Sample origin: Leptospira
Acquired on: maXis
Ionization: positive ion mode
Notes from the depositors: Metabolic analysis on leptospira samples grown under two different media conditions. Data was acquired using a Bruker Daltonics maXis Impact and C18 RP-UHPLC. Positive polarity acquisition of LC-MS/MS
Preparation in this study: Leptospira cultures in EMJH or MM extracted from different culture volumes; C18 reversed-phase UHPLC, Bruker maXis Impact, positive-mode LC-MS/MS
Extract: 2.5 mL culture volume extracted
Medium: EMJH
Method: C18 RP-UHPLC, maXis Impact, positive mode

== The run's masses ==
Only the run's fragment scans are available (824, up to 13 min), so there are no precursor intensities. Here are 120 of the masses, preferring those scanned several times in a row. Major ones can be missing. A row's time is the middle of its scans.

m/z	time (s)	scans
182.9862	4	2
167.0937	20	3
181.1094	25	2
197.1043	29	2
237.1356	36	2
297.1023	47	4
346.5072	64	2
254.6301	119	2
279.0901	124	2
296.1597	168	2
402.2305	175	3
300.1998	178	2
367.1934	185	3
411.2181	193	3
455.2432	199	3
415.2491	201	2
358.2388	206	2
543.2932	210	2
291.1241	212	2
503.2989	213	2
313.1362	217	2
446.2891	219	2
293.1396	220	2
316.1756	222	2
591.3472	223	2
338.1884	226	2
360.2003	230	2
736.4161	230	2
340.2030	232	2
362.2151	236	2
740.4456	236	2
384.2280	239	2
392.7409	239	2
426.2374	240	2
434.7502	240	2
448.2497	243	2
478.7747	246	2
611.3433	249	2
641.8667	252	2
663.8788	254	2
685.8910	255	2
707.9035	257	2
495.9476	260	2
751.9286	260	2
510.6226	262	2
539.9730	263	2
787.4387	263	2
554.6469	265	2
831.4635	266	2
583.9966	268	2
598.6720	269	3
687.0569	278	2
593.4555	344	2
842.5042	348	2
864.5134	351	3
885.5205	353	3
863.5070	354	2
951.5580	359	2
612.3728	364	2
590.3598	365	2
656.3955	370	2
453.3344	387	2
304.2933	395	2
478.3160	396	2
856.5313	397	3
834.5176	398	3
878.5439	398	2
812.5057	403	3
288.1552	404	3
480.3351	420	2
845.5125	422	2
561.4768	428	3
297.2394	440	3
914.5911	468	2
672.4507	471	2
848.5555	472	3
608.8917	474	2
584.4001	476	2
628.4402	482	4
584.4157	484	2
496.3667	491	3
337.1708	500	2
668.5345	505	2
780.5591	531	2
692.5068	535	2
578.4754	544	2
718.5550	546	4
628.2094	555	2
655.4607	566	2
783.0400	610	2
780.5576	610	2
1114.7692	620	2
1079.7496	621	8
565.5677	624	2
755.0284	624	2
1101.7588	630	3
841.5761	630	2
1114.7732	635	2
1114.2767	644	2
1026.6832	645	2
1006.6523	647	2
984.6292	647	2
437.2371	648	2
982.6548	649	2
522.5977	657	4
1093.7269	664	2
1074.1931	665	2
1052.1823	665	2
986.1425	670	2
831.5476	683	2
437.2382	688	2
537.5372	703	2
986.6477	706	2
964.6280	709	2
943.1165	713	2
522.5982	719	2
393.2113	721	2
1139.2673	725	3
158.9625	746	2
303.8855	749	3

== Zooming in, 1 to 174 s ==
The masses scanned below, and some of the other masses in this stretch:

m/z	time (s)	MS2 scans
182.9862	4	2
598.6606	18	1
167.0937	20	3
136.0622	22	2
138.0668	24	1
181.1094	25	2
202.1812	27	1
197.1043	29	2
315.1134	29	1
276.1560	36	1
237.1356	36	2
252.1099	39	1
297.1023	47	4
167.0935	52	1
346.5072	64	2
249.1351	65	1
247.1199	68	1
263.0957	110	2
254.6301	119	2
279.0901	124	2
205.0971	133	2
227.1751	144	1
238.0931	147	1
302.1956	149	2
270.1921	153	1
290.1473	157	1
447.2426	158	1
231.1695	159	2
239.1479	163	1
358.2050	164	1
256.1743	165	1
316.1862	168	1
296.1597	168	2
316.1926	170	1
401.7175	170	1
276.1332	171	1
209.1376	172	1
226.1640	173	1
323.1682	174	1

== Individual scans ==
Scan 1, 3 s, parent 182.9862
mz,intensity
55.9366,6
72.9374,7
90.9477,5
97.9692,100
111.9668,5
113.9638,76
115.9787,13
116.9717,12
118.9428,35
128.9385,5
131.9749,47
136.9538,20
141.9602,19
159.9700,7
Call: Reads as inorganic or metal-containing ion. Confidence 0.80.

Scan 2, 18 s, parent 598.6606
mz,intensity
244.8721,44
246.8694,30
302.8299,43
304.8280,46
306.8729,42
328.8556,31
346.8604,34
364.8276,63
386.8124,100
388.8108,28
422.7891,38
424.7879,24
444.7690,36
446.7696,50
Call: Reads as inorganic or metal-containing ion. Confidence 0.80.

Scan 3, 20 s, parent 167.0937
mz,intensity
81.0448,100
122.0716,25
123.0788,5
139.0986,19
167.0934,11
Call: [M+H]+ of C7H10N4O; best candidate, uncertain: 4-amino-5-formamidomethyl-2-methylpyrimidine, Cc1ncc(CNC=O)c(N)n1. Confidence 0.65. Class: Diazines.
Possible structures for C7H10N4O [M+H]+ (probability): 4-amino-5-formamidomethyl-2-methylpyrimidine, Cc1ncc(CNC=O)c(N)n1: 65%; none of these: 35%
Peaks: m/z 167.0934 precursor; m/z 139.0986 C6H11N4+ loss of CO; m/z 122.0716 C6H8N3+ loss of CH3NO; m/z 81.0448 C4H5N2+ loss of C3H6N2O

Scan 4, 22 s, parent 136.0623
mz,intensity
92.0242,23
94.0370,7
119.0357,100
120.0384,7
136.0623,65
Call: The ion is C5H6N5+. Confidence 1.00. Class: Imidazopyrimidines.
Peaks: m/z 136.0623 precursor; m/z 119.0357 C5H3N4+ loss of NH3; m/z 92.0242 C4H2N3+ loss of CH4N2

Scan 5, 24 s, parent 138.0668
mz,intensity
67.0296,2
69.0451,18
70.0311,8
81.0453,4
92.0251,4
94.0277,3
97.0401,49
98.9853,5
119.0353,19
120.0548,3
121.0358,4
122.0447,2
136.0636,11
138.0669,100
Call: Best ion formula, uncertain: C6H8N3O+. Confidence 0.79.
Peaks: m/z 120.0548 C6H6N3+ loss of H2O; m/z 97.0401 C4H5N2O+ loss of C2H3N; m/z 94.0277 C5H4NO+ loss of CH4N2; m/z 92.0251 C4H2N3+ loss of C2H6O; m/z 81.0453 C4H5N2+ loss of C2H3NO; m/z 69.0451 C3H5N2+ loss of C3H3NO; m/z 67.0296 C3H3N2+ loss of C3H5NO

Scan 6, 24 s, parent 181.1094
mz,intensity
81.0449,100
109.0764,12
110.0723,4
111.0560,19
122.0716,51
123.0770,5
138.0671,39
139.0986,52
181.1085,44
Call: [M+H]+ of C8H12N4O; best candidate, uncertain: N-[(4-amino-2-methylpyrimidin-5-yl)methyl]acetamide, CC(=O)NCc1cnc(C)nc1N. Confidence 0.56.
Possible structures for C8H12N4O [M+H]+ (probability): N-[(4-amino-2-methylpyrimidin-5-yl)methyl]acetamide, CC(=O)NCc1cnc(C)nc1N: 56%; none of these: 44%
Peaks: m/z 181.1085 precursor; m/z 139.0986 C6H11N4+ loss of C2H2O; m/z 138.0671 C6H8N3O+ loss of C2H5N; m/z 122.0716 C6H8N3+ loss of C2H5NO; m/z 111.0560 C5H7N2O+ loss of C3H6N2; m/z 110.0723 C5H8N3+ loss of C3H5NO; m/z 109.0764 C6H9N2+ loss of C2H4N2O; m/z 81.0449 C4H5N2+

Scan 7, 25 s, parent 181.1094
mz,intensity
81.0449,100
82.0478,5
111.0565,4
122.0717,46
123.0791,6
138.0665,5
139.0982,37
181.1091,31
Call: [M+H]+ of C8H12N4O; best candidate, uncertain: N-[(4-amino-2-methylpyrimidin-5-yl)methyl]acetamide, CC(=O)NCc1cnc(C)nc1N. Confidence 0.57. Class: Diazines.
Possible structures for C8H12N4O [M+H]+ (probability): N-[(4-amino-2-methylpyrimidin-5-yl)methyl]acetamide, CC(=O)NCc1cnc(C)nc1N: 57%; none of these: 43%
Peaks: m/z 181.1091 precursor; m/z 139.0982 C6H11N4+ loss of C2H2O; m/z 138.0665 C6H8N3O+ loss of C2H5N; m/z 122.0717 C6H8N3+ loss of C2H5NO; m/z 111.0565 C5H7N2O+ loss of C3H6N2; m/z 81.0449 C4H5N2+

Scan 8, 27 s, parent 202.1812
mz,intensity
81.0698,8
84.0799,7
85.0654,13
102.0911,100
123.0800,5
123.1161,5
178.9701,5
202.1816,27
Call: [M+H]+ of C11H23NO2, probably 4-Hydroxy-1-(2-hydroxyethyl)-2,2,6,6-tetramethylpiperidine, CC1(C)CC(O)CC(C)(C)N1CCO. Confidence 0.78.
Possible structures for C11H23NO2 [M+H]+ (probability): 4-Hydroxy-1-(2-hydroxyethyl)-2,2,6,6-tetramethylpiperidine, CC1(C)CC(O)CC(C)(C)N1CCO: 78%; 1-hydroxy-2,2,6-trimethyl-6-propylpiperidin-4-ol, CCCC1(C)CC(O)CC(C)(C)N1O: 3%; none of these: 19%
Peaks: m/z 202.1816 precursor; m/z 123.1161 C9H15+; m/z 102.0911 C5H12NO+; m/z 85.0654 C5H9O+; m/z 84.0799 C5H10N+ tetrahydropyridinium (piperidine type); m/z 81.0698 C6H9+

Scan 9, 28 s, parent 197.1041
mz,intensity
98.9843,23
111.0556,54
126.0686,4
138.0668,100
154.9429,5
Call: Best ion formula, uncertain: C8H13N4O2+. Confidence 0.51.
Peaks: m/z 138.0668 C6H8N3O+ loss of C2H5NO; m/z 111.0556 C5H7N2O+ loss of C3H6N2O

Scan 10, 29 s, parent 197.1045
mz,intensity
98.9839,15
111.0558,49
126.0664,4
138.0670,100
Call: Best ion formula, uncertain: C8H13N4O2+. Confidence 0.51.
Peaks: m/z 138.0670 C6H8N3O+ loss of C2H5NO; m/z 126.0664 C5H8N3O+ loss of C3H5NO; m/z 111.0558 C5H7N2O+ loss of C3H6N2O

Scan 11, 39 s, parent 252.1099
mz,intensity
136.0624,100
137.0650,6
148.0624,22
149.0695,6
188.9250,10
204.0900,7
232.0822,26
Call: C10H14N5O3+; most likely C10H13N5O3 as [M+H]+. No structure assigned. Confidence 1.00.
Possible structures for C10H13N5O3 [M+H]+ (probability): Oxetanocin A, Nc1ncnc2c1ncn2C1OC(CO)C1CO: 14%; cordycepin, Nc1ncnc2c1ncn2C1OC(CO)CC1O: 4%; none of these: 82%
Peaks: m/z 204.0900 C9H10N5O+ loss of CH4O2; m/z 148.0624 C6H6N5+; m/z 136.0624 C5H6N5+

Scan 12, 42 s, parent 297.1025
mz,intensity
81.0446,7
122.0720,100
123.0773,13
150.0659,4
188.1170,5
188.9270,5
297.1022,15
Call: Best ion formula, uncertain: C12H17N4O3S+. Confidence 0.78.
Peaks: m/z 297.1022 precursor; m/z 188.1170 C11H14N3+; m/z 150.0659 C7H8N3O+; m/z 122.0720 C6H8N3+; m/z 81.0446 C4H5N2+

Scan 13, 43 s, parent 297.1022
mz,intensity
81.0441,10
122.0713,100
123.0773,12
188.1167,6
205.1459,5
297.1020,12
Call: Best ion formula, uncertain: C12H17N4O3S+. Confidence 0.78.
Peaks: m/z 297.1020 precursor; m/z 205.1459 C11H17N4+ loss of CO3S; m/z 188.1167 C11H14N3+; m/z 122.0713 C6H8N3+; m/z 81.0441 C4H5N2+

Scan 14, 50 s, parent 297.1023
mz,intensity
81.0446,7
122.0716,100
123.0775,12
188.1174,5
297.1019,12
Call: Best ion formula, uncertain: C12H17N4O3S+. Confidence 0.78.
Peaks: m/z 297.1019 precursor; m/z 188.1174 C11H14N3+; m/z 122.0716 C6H8N3+; m/z 81.0446 C4H5N2+

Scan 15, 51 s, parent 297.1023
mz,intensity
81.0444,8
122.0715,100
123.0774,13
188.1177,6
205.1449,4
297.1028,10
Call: Best ion formula, uncertain: C12H17N4O3S+. Confidence 0.78.
Peaks: m/z 297.1028 precursor; m/z 205.1449 C11H17N4+ loss of CO3S; m/z 188.1177 C11H14N3+; m/z 122.0715 C6H8N3+; m/z 81.0444 C4H5N2+

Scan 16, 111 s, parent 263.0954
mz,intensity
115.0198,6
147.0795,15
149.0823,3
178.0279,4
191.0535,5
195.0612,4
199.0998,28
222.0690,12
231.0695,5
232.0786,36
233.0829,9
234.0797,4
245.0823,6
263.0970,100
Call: The ion is C12H15N4OS+. Confidence 1.00. Class: Diazines.
Peaks: m/z 263.0970 precursor; m/z 231.0695 C11H11N4S+ loss of CH4O; m/z 222.0690 C10H12N3OS+ loss of C2H3N; m/z 195.0612 C9H11N2OS+ loss of C3H4N2; m/z 147.0795 C10H11O+

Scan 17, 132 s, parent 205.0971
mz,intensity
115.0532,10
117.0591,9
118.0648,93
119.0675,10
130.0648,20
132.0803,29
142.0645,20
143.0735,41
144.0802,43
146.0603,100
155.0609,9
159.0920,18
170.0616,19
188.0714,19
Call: [M+H]+ of C11H12N2O2, probably Tryptophan, NC(Cc1c[nH]c2ccccc12)C(=O)O. Confidence 0.72.
Possible structures for C11H12N2O2 [M+H]+ (probability): Tryptophan, NC(Cc1c[nH]c2ccccc12)C(=O)O: 72%; none of these: 28%
Peaks: m/z 188.0714 C11H10NO2+ loss of NH3; m/z 170.0616 C11H8NO+ loss of H2O + NH3; m/z 159.0920 C10H11N2+ tryptophan immonium; m/z 155.0609 C10H7N2+; m/z 146.0603 C9H8NO+ loss of C2H5NO; m/z 144.0802 C10H10N+ loss of CH3NO2; m/z 142.0645 C10H8N+ loss of CH5NO2; m/z 132.0803 C9H10N+ (*Cc1c[nH]c2ccccc12); m/z 130.0648 C9H8N+ indolylmethyl (quinolinium); m/z 118.0648 C8H8N+ (*c1c[nH]c2ccccc12); m/z 115.0532 C9H7+ loss of C2H6N2O2

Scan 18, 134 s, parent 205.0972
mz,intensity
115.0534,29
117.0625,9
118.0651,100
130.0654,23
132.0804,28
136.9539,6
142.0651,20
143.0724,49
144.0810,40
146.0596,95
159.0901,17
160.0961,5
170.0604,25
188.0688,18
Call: [M+H]+ of C11H12N2O2, probably Tryptophan, NC(Cc1c[nH]c2ccccc12)C(=O)O. Confidence 0.71. Class: Indoles and derivatives.
Possible structures for C11H12N2O2 [M+H]+ (probability): Tryptophan, NC(Cc1c[nH]c2ccccc12)C(=O)O: 71%; none of these: 29%
Peaks: m/z 188.0688 C11H10NO2+ loss of NH3; m/z 170.0604 C11H8NO+ loss of H2O + NH3; m/z 159.0901 C10H11N2+ tryptophan immonium; m/z 146.0596 C9H8NO+ loss of C2H5NO; m/z 144.0810 C10H10N+ loss of CH3NO2; m/z 142.0651 C10H8N+ loss of CH5NO2; m/z 132.0804 C9H10N+ (*Cc1c[nH]c2ccccc12); m/z 130.0654 C9H8N+ indolylmethyl (quinolinium); m/z 118.0651 C8H8N+ (*c1c[nH]c2ccccc12); m/z 115.0534 C9H7+ loss of C2H6N2O2

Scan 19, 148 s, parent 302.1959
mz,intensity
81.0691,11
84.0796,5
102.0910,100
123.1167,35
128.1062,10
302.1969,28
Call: [M+H]+ of C15H27NO5; best candidate, uncertain: CC1(C)CC(OC(=O)CCC(=O)O)CC(C)(C)N1CCO. Confidence 0.66.
Possible structures for C15H27NO5 [M+H]+ (probability): CC1(C)CC(OC(=O)CCC(=O)O)CC(C)(C)N1CCO: 66%; CC1(C)CC(O)CC(C)(C)N1CCOC(=O)CCC(=O)O: 5%; CCON1C(C)(C)CC(OC(=O)CCC(=O)O)CC1(C)C: 4%; CC(O)N1C(C)(C)CC(OC(=O)CCC(=O)O)CC1(C)C: 3%; none of these: 22%
Peaks: m/z 302.1969 precursor; m/z 128.1062 C7H14NO+; m/z 123.1167 C9H15+; m/z 102.0910 C5H12NO+; m/z 84.0796 C5H10N+; m/z 81.0691 C6H9+

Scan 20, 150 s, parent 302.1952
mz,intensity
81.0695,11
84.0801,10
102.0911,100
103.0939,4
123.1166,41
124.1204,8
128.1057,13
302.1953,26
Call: [M+H]+ of C15H27NO5; best candidate, uncertain: CC1(C)CC(OC(=O)CCC(=O)O)CC(C)(C)N1CCO. Confidence 0.66.
Possible structures for C15H27NO5 [M+H]+ (probability): CC1(C)CC(OC(=O)CCC(=O)O)CC(C)(C)N1CCO: 66%; CC1(C)CC(O)CC(C)(C)N1CCOC(=O)CCC(=O)O: 5%; CCON1C(C)(C)CC(OC(=O)CCC(=O)O)CC1(C)C: 4%; CC(O)N1C(C)(C)CC(OC(=O)CCC(=O)O)CC1(C)C: 3%; none of these: 22%
Peaks: m/z 302.1953 precursor; m/z 128.1057 C7H14NO+; m/z 123.1166 C9H15+; m/z 102.0911 C5H12NO+; m/z 84.0801 C5H10N+; m/z 81.0695 C6H9+

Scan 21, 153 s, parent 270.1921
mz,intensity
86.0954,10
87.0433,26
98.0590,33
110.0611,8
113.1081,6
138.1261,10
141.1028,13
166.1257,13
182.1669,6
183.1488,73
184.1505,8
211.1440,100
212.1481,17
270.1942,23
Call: C12H24N5O2+; most likely C12H23N5O2 as [M+H]+. No structure assigned. Confidence 0.97. Class: Carboxylic acids and derivatives.
Possible structures for C12H23N5O2 [M+H]+ (probability): cyclo(L-Leu-Arg), CC(C)CC1NC(=O)C(CCCNC(=N)N)NC1=O: 44%; CCC(C)C1NC(=O)C(CCCNC(=N)N)NC1=O (in silico): 7%; none of these: 49%
Peaks: m/z 270.1942 precursor; m/z 211.1440 C11H19N2O2+ loss of CH5N3; m/z 183.1488 C10H19N2O+ loss of C2H5N3O; m/z 182.1669 C10H20N3+ loss of C2H4N2O2; m/z 141.1028 C7H13N2O+; m/z 138.1261 C9H16N+; m/z 113.1081 C6H13N2+; m/z 110.0611 C6H8NO+; m/z 87.0433 C4H7O2+; m/z 86.0954 C5H12N+

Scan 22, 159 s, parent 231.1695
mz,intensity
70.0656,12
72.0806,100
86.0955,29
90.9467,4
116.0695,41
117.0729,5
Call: C11H23N2O3+; most likely C11H22N2O3 as [M+H]+. No structure assigned. Confidence 0.99.
Peaks: m/z 116.0695 C5H10NO2+; m/z 86.0955 C5H12N+; m/z 72.0806 C4H10N+; m/z 70.0656 C4H8N+

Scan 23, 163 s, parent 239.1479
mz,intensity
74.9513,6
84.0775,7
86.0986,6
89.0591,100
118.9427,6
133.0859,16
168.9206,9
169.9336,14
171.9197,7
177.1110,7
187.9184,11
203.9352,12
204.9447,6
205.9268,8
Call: [M+H]+ of C10H22O6; best candidate, uncertain: pentaethylene glycol, OCCOCCOCCOCCOCCO. Confidence 0.52.
Possible structures for C10H22O6 [M+H]+ (probability): pentaethylene glycol, OCCOCCOCCOCCOCCO: 52%; none of these: 48%
Peaks: m/z 133.0859 C6H13O3+; m/z 89.0591 C4H9O2+

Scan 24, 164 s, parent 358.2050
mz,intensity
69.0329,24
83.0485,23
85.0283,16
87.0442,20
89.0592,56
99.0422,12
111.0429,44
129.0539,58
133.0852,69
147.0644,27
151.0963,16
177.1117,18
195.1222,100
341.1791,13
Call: C14H32NO9+; most likely C14H28O9 as [M+NH4]+. No structure assigned. Confidence 0.80.
Peaks: m/z 341.1791 C14H29O9+ loss of NH3; m/z 195.1222 C8H19O5+; m/z 151.0963 C6H15O4+; m/z 147.0644 C6H11O4+; m/z 133.0852 C6H13O3+; m/z 129.0539 C6H9O3+; m/z 111.0429 C6H7O2+; m/z 89.0592 C4H9O2+; m/z 87.0442 C4H7O2+; m/z 85.0283 C4H5O2+; m/z 83.0485 C5H7O+; m/z 69.0329 C4H5O+

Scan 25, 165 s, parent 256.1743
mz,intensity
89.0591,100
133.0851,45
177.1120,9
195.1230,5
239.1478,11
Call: Elutes with scan 23, and together they fit one molecule, C10H22O6, as [M+H]+ there and [M+NH4]+ here. Best structure, with high confidence: pentaethylene glycol, OCCOCCOCCOCCOCCO (C10H22O6, [M+NH4]+). Confidence 0.91. Class: Organooxygen compounds.
Possible structures for C10H22O6 [M+NH4]+ (probability): pentaethylene glycol, OCCOCCOCCOCCOCCO: 91%; none of these: 9%
Peaks: m/z 239.1478 C10H23O6+ loss of NH3; m/z 195.1230 C8H19O5+ (*OCCOCCOCCOCCO); m/z 133.0851 C6H13O3+ (*CCOCCOCCO); m/z 89.0591 C4H9O2+ (*CCOCCO)

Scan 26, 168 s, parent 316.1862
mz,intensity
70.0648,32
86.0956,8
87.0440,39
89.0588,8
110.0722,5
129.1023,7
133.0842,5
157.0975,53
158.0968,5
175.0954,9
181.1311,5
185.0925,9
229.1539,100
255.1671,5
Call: C14H26N3O5+; most likely C14H25N3O5 as [M+H]+. No structure assigned. Confidence 0.95.
Possible structures for C14H25N3O5 [M+H]+ (probability): Ser-Pro-Ile, CCC(C)C(NC(=O)C1CCCN1C(=O)C(N)CO)C(=O)O: 25%; Ser-Pro-Leu, CC(C)CC(NC(=O)C1CCCN1C(=O)C(N)CO)C(=O)O: 7%; none of these: 68%
Peaks: m/z 229.1539 C11H21N2O3+ loss of C3H5NO2; m/z 185.0925 C8H13N2O3+; m/z 158.0968 C11H12N+; m/z 157.0975 C7H13N2O2+; m/z 129.1023 C6H13N2O+; m/z 110.0722 C5H8N3+; m/z 89.0588 C4H9O2+; m/z 87.0440 C4H7O2+; m/z 86.0956 C5H12N+; m/z 70.0648 C4H8N+

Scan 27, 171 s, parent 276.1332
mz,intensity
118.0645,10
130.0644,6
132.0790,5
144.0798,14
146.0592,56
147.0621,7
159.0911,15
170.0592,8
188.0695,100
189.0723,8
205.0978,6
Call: Likely Alanyl-tryptophan, CC(N)C(=O)NC(Cc1c[nH]c2ccccc12)C(=O)O or a close isomer (C14H17N3O3, [M+H]+). Confidence 0.71. Class: Carboxylic acids and derivatives.
Peaks: m/z 205.0978 C11H13N2O2+ loss of C3H5NO; m/z 188.0695 C11H10NO2+ loss of C3H8N2O; m/z 170.0592 C11H8NO+; m/z 159.0911 C10H11N2+; m/z 146.0592 C9H8NO+; m/z 144.0798 C10H10N+; m/z 130.0644 C9H8N+; m/z 118.0645 C8H8N+

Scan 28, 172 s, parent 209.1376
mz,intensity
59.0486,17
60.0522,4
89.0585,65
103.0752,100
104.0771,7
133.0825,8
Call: [M+H]+ of C9H20O5, probably COCCOCCOCCOCCO. Confidence 0.81.
Possible structures for C9H20O5 [M+H]+ (probability): COCCOCCOCCOCCO: 81%; none of these: 19%
Peaks: m/z 103.0752 C5H11O2+ (*CCOCCOC); m/z 89.0585 C4H9O2+; m/z 59.0486 C3H7O+

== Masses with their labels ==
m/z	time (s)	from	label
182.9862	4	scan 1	probably an inorganic or metal-containing ion
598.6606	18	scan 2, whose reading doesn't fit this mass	unknown
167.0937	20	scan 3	tentatively 4-amino-5-formamidomethyl-2-methylpyrimidine, C7H10N4O [M+H]+
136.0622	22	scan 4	C5H6N5+
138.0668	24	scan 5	tentatively C6H8N3O+
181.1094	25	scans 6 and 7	tentatively N-[(4-amino-2-methylpyrimidin-5-yl)methyl]acetamide, C8H12N4O [M+H]+
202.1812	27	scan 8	likely 4-Hydroxy-1-(2-hydroxyethyl)-2,2,6,6-tetramethylpiperidine, C11H23NO2 [M+H]+, usually a lab contaminant
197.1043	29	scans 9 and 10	tentatively C8H13N4O2+
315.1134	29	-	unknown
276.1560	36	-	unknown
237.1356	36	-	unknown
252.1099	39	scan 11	probably C10H13N5O3 [M+H]+
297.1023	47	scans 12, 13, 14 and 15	tentatively C12H17N4O3S+
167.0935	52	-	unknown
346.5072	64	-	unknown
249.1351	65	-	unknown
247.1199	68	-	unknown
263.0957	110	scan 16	C12H15N4OS+
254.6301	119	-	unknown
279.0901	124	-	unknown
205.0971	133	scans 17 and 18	likely Tryptophan, C11H12N2O2 [M+H]+
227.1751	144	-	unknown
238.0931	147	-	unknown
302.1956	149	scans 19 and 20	tentatively CC1(C)CC(OC(=O)CCC(=O)O)CC(C)(C)N1CCO, C15H27NO5 [M+H]+, usually a lab contaminant
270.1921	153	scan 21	probably C12H23N5O2 [M+H]+
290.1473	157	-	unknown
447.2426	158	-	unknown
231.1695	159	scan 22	probably C11H22N2O3 [M+H]+
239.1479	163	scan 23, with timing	probably [M+H]+ of the molecule that gives 256.1743 (pentaethylene glycol), usually a lab contaminant
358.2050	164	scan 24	probably C14H28O9 [M+NH4]+
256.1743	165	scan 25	pentaethylene glycol, C10H22O6 [M+NH4]+, usually a lab contaminant
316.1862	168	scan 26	probably C14H25N3O5 [M+H]+
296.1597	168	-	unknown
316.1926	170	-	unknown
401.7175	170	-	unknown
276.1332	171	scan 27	likely Alanyl-tryptophan or an isomer, C14H17N3O3 [M+H]+
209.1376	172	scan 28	likely COCCOCCOCCOCCO, C9H20O5 [M+H]+, usually a lab contaminant
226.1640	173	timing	probably [M+NH4]+ of the molecule that gives 209.1376 (likely COCCOCCOCCOCCO), usually a lab contaminant
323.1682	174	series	probably a PEG-type polymer or detergent, one of a series with steps of C2H4O

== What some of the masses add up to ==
- At 165 s, 2 masses probably come from one molecule, pentaethylene glycol (C10H22O6), usually a lab contaminant: 256.1743 [M+NH4]+ and 239.1479 [M+H]+.
- At 172 s, 2 masses probably come from one molecule, likely COCCOCCOCCOCCO (C9H20O5), usually a lab contaminant: 209.1376 [M+H]+ and 226.1640 [M+NH4]+.